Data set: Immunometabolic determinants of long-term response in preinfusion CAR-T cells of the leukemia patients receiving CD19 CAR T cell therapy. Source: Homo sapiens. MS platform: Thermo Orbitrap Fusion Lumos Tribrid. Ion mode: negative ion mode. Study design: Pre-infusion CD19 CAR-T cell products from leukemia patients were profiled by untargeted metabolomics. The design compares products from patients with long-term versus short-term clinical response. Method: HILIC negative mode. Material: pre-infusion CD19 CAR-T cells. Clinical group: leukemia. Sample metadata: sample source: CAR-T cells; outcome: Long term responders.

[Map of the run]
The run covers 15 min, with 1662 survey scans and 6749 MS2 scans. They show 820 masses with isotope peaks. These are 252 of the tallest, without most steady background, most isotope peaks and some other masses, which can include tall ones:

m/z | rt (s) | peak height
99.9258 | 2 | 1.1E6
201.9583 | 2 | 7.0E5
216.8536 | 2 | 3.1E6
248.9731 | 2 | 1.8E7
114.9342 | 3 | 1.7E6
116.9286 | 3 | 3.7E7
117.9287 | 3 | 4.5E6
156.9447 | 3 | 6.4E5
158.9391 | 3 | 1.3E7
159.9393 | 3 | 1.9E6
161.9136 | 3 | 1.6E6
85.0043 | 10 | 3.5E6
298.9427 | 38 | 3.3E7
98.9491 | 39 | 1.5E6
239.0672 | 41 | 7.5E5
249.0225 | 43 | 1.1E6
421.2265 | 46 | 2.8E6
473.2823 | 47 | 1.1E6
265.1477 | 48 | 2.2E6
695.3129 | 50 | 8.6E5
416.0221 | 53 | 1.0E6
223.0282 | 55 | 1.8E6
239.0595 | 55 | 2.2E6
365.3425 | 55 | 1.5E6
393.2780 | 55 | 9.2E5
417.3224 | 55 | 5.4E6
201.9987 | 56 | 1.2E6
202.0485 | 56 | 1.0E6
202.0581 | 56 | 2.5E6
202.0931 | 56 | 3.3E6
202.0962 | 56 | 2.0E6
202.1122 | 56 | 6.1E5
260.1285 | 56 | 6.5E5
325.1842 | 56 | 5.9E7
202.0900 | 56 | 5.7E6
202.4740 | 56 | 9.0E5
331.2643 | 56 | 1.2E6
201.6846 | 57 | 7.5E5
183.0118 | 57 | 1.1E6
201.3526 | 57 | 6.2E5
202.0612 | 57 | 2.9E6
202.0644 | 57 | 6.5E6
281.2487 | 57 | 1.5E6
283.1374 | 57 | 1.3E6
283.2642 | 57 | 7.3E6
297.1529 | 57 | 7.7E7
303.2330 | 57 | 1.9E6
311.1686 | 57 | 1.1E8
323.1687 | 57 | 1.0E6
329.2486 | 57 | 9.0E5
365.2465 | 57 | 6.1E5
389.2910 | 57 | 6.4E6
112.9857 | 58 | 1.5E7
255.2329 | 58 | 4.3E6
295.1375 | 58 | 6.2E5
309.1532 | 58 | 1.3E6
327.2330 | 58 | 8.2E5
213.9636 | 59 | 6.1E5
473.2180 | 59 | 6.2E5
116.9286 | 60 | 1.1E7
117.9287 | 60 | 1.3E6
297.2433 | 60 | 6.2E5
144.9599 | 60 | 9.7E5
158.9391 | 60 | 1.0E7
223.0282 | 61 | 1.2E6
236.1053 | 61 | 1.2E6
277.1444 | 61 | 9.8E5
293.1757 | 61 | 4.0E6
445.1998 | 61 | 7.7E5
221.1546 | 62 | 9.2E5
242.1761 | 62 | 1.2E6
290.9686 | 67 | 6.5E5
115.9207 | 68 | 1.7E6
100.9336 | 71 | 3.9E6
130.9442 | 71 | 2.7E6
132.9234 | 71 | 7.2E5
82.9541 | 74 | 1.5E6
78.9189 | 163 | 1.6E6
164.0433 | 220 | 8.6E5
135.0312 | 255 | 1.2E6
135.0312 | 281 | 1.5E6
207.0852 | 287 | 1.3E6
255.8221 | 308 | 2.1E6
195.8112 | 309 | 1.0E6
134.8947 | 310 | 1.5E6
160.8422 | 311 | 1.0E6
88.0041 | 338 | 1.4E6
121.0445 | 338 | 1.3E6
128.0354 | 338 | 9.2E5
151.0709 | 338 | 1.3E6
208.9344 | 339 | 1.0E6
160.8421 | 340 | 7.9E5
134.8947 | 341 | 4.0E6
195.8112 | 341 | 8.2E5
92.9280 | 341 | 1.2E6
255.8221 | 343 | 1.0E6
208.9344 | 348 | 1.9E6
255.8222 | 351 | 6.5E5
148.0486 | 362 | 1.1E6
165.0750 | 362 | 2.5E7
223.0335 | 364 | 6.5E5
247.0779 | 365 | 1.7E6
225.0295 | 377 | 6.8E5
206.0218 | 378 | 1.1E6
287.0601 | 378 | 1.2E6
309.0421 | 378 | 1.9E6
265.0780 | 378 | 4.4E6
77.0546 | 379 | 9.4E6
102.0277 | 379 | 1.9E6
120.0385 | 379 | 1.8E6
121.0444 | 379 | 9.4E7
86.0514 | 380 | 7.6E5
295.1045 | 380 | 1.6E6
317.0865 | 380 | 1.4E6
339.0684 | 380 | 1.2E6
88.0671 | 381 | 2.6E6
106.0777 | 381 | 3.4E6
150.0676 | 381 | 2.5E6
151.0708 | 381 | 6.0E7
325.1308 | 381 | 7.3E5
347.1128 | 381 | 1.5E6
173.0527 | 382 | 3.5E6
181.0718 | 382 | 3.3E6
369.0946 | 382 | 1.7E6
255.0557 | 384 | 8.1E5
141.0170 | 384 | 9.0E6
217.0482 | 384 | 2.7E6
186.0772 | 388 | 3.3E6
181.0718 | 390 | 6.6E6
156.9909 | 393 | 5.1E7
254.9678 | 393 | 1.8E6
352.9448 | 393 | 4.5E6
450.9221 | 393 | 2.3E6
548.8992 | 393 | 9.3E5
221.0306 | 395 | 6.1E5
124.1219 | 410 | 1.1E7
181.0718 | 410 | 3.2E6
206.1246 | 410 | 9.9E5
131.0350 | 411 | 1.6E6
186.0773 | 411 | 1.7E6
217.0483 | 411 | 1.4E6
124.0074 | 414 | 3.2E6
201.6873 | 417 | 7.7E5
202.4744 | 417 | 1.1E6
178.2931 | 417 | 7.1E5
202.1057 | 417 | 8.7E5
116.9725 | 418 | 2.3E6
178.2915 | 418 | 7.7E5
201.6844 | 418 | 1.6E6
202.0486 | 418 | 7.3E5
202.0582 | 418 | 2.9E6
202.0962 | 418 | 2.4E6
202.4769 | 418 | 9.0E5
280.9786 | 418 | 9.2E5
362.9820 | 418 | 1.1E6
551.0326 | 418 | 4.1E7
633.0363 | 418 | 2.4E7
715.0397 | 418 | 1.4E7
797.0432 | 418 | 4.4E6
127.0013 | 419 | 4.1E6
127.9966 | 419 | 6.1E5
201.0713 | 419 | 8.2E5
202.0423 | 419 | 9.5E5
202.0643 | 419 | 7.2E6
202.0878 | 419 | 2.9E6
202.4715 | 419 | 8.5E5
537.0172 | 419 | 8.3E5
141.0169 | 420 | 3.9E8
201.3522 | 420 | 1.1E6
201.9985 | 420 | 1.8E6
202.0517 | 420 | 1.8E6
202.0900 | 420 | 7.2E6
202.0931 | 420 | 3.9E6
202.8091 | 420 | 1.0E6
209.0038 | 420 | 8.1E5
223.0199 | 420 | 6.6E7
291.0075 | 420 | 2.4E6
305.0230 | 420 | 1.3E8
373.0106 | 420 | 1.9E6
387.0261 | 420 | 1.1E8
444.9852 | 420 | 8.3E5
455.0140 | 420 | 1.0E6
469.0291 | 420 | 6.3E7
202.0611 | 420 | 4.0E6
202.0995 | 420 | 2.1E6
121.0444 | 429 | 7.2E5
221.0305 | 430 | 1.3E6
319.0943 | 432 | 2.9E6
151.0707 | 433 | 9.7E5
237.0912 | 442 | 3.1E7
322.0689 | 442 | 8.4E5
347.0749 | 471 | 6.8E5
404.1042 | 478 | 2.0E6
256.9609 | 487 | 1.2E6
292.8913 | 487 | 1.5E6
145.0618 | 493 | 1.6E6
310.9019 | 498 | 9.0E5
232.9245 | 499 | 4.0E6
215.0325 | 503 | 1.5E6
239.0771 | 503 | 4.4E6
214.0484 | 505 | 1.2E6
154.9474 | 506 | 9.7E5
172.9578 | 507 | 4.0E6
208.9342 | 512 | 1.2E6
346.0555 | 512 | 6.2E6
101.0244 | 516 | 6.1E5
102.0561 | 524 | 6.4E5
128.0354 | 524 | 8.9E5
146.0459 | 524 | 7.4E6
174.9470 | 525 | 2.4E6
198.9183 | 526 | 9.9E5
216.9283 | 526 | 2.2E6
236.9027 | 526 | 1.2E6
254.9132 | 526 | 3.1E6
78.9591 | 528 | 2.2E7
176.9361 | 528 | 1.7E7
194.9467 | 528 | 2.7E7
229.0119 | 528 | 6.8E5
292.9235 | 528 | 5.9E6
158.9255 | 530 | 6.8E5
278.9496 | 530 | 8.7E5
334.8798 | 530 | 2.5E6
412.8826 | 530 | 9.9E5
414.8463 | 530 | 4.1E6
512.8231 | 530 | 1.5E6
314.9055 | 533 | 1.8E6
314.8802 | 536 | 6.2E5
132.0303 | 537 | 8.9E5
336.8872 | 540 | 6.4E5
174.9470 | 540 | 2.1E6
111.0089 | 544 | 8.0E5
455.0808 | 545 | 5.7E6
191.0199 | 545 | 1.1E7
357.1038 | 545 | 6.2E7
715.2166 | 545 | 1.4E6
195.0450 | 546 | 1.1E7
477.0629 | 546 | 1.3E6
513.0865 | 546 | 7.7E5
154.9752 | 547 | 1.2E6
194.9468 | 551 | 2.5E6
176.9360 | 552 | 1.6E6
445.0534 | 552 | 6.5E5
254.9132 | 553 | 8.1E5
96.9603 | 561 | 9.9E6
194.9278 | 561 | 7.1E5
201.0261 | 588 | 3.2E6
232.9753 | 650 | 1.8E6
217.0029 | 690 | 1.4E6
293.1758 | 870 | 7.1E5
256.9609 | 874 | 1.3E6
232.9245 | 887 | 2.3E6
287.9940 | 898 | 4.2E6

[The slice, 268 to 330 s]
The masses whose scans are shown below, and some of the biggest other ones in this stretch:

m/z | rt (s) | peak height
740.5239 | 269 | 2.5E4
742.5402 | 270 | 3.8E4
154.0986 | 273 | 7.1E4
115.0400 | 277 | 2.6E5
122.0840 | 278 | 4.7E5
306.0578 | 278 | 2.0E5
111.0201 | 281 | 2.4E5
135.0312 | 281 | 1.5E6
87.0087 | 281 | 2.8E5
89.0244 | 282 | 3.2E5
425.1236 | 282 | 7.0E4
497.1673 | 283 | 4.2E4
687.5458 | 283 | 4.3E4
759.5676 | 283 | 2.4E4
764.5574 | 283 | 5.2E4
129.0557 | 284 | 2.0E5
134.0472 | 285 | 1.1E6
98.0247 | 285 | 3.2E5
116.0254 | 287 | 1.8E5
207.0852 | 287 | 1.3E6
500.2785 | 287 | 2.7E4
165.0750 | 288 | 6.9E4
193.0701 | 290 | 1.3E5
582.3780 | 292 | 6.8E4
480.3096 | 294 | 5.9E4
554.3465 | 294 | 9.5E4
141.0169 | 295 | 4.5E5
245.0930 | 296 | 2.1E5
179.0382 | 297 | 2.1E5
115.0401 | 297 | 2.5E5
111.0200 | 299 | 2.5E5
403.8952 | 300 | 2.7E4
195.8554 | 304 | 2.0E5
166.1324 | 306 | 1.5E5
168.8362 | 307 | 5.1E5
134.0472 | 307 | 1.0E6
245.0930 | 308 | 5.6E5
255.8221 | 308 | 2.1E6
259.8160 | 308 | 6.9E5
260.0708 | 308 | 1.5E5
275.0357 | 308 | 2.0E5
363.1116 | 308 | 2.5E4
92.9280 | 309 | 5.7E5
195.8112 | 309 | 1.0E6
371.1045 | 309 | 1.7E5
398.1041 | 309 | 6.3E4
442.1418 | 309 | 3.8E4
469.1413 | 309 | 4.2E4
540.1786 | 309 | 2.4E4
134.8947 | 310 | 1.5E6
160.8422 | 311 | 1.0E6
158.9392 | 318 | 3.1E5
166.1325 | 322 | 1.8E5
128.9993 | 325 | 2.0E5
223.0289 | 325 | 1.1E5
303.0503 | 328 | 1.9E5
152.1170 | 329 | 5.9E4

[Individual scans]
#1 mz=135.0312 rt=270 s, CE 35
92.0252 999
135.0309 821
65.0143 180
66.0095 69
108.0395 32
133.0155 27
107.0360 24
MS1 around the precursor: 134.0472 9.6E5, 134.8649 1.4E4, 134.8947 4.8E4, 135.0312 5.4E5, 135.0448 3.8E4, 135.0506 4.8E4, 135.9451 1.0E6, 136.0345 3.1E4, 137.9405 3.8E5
Ion formula C5H3N4O-; adduct and structure open. Estimated probability 1.00.
Peak assignments:
65.0143: C3HN2-
92.0252: C4H2N3-
135.0309: C5H3N4O- (precursor)

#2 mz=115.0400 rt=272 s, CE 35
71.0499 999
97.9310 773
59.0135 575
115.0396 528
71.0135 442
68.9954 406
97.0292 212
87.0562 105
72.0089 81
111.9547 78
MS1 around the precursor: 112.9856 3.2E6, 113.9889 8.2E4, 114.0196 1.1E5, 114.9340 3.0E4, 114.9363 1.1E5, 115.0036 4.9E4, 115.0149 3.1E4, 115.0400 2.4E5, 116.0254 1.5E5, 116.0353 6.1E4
Ion formula C5H7O3-; adduct and structure open. Estimated probability 1.00.
Peak assignments:
59.0135: C2H3O2-
71.0135: C3H3O2-
71.0499: C4H7O-
97.0292: C5H5O2-
115.0396: C5H7O3- (precursor)

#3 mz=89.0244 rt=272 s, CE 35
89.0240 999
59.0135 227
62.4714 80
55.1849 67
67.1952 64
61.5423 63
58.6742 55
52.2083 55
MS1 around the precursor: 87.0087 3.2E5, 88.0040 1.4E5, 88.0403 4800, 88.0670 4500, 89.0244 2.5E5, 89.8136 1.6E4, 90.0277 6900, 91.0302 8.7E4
Ion formula C3H5O3-; adduct and structure open. A better scan would help confirm this.

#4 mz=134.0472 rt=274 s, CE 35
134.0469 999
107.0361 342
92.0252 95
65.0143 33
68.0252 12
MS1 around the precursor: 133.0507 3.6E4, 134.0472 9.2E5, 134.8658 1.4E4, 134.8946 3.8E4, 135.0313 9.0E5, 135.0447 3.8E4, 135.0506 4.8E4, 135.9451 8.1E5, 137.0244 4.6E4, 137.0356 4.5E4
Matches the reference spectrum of Adenine. Formula C5H5N5, ion [M-H]-, structure Nc1ncnc2[nH]cnc12.
Peak assignments:
65.0143: C3HN2-
92.0252: C4H2N3-
107.0361: C4H3N4-
134.0469: C5H4N5- (precursor)

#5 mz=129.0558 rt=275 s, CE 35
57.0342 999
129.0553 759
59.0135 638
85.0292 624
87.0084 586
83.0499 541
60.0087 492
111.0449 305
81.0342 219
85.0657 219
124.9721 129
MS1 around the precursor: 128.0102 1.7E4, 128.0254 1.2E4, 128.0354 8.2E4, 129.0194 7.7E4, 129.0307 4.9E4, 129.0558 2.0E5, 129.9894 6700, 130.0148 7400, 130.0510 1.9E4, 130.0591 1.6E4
Ion formula C6H9O3-; adduct and structure open. Estimated probability 1.00.
Peak assignments:
57.0342: C3H5O-
59.0135: C2H3O2-
81.0342: C5H5O-
83.0499: C5H7O-
85.0292: C4H5O2-
85.0657: C5H9O-
87.0084: C3H3O3-
111.0449: C6H7O2-
129.0553: C6H9O3- (precursor)

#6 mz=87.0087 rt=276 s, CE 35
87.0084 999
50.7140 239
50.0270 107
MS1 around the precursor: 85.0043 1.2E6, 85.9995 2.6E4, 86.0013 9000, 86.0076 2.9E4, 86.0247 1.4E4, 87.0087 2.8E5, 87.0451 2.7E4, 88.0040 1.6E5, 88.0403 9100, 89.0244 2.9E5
Ion formula C3H3O3-; adduct and structure open. A better scan would help confirm this.

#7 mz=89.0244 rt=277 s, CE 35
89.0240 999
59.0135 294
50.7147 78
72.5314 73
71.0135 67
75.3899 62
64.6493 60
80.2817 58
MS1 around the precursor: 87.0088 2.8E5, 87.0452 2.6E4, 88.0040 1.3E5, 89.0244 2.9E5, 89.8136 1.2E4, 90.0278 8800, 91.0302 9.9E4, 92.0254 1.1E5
C3H5O3-; most likely C3H6O3 as [M-H]-. No structure assigned. Estimated probability 0.99.
Peak assignments:
59.0135: C2H3O2-
71.0135: C3H3O2-
89.0240: C3H5O3- (precursor)
Ranked candidates for C3H6O3 [M-H]-:
Glyceraldehyde, O=CC(O)CO 0.18
3-hydroxypropionic acid, O=C(O)CCO 0.16
Lactic acid, CC(O)C(=O)O 0.05
not listed 0.61

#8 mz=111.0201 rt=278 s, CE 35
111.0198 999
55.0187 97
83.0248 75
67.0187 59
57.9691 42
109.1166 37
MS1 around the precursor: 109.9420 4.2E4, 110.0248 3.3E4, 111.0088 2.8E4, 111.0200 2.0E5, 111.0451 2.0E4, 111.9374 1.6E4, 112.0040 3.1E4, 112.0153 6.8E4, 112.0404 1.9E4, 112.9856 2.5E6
Ion formula C4H3N2O2-; adduct and structure open. Estimated probability 0.98.
Peak assignments:
55.0187: C3H3O-
83.0248: C3H3N2O-
111.0198: C4H3N2O2- (precursor)

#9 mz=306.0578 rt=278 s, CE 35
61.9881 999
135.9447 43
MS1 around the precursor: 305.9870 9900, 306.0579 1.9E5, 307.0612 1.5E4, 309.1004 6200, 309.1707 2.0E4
Formula candidates: C9H12N3O9- 0.70.

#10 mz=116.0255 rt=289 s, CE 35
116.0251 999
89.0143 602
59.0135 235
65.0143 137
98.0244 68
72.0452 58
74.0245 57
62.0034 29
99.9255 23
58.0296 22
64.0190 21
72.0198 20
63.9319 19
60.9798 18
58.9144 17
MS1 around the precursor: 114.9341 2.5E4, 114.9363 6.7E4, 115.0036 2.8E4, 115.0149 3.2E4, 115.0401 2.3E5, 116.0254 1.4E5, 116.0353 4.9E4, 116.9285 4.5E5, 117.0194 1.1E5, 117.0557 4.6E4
C6H2N3-; most likely C6H3N3 as [M-H]-. No structure assigned. Estimated probability 0.98.
Peak assignments:
62.0034: C4N-
116.0251: C6H2N3- (precursor)
Ranked candidates for C6H3N3 [M-H]-:
prop-2-ene-1,1,3-tricarbonitrile, N#CC=CC(C#N)C#N 0.12
1H-pyrrole-3,4-dicarbonitrile, N#Cc1c[nH]cc1C#N 0.11
1H-pyrrole-2,4-dicarbonitrile, N#Cc1c[nH]c(C#N)c1 0.03
not listed 0.74

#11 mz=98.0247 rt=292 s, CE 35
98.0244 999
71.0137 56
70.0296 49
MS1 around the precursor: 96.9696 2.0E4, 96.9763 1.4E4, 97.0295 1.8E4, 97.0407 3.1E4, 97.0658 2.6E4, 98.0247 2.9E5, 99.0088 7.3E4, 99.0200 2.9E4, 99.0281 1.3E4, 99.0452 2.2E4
C4H4NO2-; most likely C4H5NO2 as [M-H]-. No structure assigned. Estimated probability 0.93.
Peak assignments:
70.0296: C3H4NO-
71.0137: C3H3O2-
98.0244: C4H4NO2- (precursor)
Ranked candidates for C4H5NO2 [M-H]-:
Succinimide, O=C1CCC(=O)N1 0.10
not listed 0.90

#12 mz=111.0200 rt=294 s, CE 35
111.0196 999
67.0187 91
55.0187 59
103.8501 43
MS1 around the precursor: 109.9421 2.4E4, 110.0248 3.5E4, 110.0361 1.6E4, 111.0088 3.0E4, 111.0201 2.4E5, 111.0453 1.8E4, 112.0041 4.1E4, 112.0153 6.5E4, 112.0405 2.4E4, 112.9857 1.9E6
Ion formula C4H3N2O2-; adduct and structure open.

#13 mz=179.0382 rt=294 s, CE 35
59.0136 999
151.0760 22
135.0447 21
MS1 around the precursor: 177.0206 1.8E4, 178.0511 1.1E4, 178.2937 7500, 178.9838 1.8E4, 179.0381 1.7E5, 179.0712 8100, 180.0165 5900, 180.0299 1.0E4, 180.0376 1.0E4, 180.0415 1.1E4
C6H11O4S-; most likely C6H12O4S as [M-H]-. No structure assigned. Estimated probability 0.81.
Peak assignments:
59.0136: C2H3O2-

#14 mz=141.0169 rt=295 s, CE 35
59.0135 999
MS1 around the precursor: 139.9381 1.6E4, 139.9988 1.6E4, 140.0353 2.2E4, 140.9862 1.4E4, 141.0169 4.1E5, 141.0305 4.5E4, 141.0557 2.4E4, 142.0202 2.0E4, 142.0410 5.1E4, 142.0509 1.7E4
Ion formula probably C4H4F3O2-. Estimated probability 0.54.
Peak assignments:
59.0135: C2H3O2-
Ranked candidates for C4H5F3O2 [M-H]-:
CCOC(=O)C(F)(F)F 0.28
not listed 0.72

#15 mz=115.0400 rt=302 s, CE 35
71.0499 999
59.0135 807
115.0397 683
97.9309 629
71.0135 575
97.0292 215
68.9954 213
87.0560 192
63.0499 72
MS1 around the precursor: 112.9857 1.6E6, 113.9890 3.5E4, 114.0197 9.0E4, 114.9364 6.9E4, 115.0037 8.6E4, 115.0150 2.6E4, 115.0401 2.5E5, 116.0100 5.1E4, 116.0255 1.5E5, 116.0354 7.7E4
Ion formula C5H7O3-; adduct and structure open. Estimated probability 1.00.
Peak assignments:
59.0135: C2H3O2-
71.0135: C3H3O2-
71.0499: C4H7O-
97.0292: C5H5O2-
115.0397: C5H7O3- (precursor)

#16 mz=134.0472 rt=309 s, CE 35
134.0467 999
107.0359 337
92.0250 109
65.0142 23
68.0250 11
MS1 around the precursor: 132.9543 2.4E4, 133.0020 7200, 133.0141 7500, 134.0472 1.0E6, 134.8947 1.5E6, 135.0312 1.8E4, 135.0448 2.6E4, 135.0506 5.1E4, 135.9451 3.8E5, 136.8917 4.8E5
Ion formula C5H4N5-; adduct and structure open. Estimated probability 1.00.
Peak assignments:
65.0142: C3HN2-
92.0250: C4H2N3-
107.0359: C4H3N4-
134.0467: C5H4N5- (precursor)

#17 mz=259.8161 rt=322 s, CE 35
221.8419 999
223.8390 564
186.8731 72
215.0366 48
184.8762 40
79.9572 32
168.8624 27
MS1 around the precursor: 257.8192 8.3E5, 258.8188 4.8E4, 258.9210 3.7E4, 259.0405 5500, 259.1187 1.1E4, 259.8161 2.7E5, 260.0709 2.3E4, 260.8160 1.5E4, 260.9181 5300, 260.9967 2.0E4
Reads as inorganic or metal-containing ion. Estimated probability 0.80.

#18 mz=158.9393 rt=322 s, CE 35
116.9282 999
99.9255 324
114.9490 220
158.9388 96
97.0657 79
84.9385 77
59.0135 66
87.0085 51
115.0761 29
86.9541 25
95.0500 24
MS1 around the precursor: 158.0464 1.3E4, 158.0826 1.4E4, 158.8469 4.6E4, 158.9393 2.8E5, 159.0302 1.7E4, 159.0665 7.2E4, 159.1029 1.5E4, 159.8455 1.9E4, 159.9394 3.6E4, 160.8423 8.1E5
Reads as inorganic or metal-containing ion. Estimated probability 0.80.

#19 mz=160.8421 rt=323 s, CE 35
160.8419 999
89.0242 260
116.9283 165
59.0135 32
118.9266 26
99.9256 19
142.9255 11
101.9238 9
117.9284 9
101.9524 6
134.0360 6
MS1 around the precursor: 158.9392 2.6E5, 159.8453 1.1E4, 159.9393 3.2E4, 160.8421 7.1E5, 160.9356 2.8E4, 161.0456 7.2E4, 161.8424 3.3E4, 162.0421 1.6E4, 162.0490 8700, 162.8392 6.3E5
Unknown.

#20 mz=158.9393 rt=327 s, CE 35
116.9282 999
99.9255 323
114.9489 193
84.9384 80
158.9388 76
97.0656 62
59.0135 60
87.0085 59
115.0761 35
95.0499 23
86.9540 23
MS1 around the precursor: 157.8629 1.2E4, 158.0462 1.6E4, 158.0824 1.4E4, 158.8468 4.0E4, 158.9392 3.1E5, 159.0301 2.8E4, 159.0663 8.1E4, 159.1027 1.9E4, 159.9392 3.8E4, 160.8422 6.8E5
Reads as inorganic or metal-containing ion. Estimated probability 0.80.

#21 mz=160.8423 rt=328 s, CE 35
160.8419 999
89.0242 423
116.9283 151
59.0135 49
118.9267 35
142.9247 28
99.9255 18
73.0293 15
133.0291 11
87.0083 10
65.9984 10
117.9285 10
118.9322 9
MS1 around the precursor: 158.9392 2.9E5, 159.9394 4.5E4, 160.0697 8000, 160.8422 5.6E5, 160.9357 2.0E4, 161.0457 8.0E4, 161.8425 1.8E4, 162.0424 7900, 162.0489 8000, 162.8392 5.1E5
No confident match or formula.

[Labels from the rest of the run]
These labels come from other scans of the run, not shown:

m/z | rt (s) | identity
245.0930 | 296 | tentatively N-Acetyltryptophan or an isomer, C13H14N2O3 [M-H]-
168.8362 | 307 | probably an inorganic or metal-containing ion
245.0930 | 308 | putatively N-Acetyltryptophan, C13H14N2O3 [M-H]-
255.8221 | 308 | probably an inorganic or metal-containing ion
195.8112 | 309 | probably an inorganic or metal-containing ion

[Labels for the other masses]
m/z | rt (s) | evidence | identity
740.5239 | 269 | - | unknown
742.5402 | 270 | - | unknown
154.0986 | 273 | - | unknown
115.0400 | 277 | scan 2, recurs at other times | C5H7O3- (perhaps background, or a peak's tail)
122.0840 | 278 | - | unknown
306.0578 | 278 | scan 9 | unknown
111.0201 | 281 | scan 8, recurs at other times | C4H3N2O2- (perhaps background, or a peak's tail)
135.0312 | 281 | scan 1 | C5H3N4O-
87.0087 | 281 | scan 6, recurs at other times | probably C3H3O3- (perhaps background, or a peak's tail)
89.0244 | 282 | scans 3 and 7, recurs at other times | probably C3H6O3 [M-H]- (perhaps background, or a peak's tail)
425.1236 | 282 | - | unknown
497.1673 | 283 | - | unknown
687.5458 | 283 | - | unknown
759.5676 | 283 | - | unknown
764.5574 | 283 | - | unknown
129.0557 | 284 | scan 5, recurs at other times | C6H9O3- (perhaps background, or a peak's tail)
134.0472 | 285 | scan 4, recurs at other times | putatively Adenine, C5H5N5 [M-H]- (perhaps background, or a peak's tail)
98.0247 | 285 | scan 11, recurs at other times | probably C4H5NO2 [M-H]- (perhaps background, or a peak's tail)
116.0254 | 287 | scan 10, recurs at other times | probably C6H3N3 [M-H]- (perhaps background, or a peak's tail)
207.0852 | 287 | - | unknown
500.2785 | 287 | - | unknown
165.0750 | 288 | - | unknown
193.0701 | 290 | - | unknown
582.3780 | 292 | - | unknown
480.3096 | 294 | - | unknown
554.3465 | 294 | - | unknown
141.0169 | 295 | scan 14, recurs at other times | tentatively C4H4F3O2- (perhaps background, or a peak's tail)
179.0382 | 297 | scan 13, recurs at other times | probably C6H12O4S [M-H]- (perhaps background, or a peak's tail)
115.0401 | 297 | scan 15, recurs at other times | C5H7O3- (perhaps background, or a peak's tail)
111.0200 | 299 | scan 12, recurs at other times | probably C4H3N2O2- (perhaps background, or a peak's tail)
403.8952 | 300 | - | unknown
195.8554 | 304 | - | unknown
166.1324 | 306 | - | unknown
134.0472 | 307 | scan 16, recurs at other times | C5H4N5- (perhaps background, or a peak's tail)
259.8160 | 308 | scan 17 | probably an inorganic or metal-containing ion
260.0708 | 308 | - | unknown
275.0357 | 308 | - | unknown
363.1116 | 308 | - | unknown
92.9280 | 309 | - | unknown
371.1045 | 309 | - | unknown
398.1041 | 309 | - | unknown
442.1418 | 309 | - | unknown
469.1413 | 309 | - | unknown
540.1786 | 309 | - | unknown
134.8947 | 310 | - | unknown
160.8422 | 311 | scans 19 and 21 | unknown
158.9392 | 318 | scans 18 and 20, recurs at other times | probably an inorganic or metal-containing ion (perhaps background, or a peak's tail)
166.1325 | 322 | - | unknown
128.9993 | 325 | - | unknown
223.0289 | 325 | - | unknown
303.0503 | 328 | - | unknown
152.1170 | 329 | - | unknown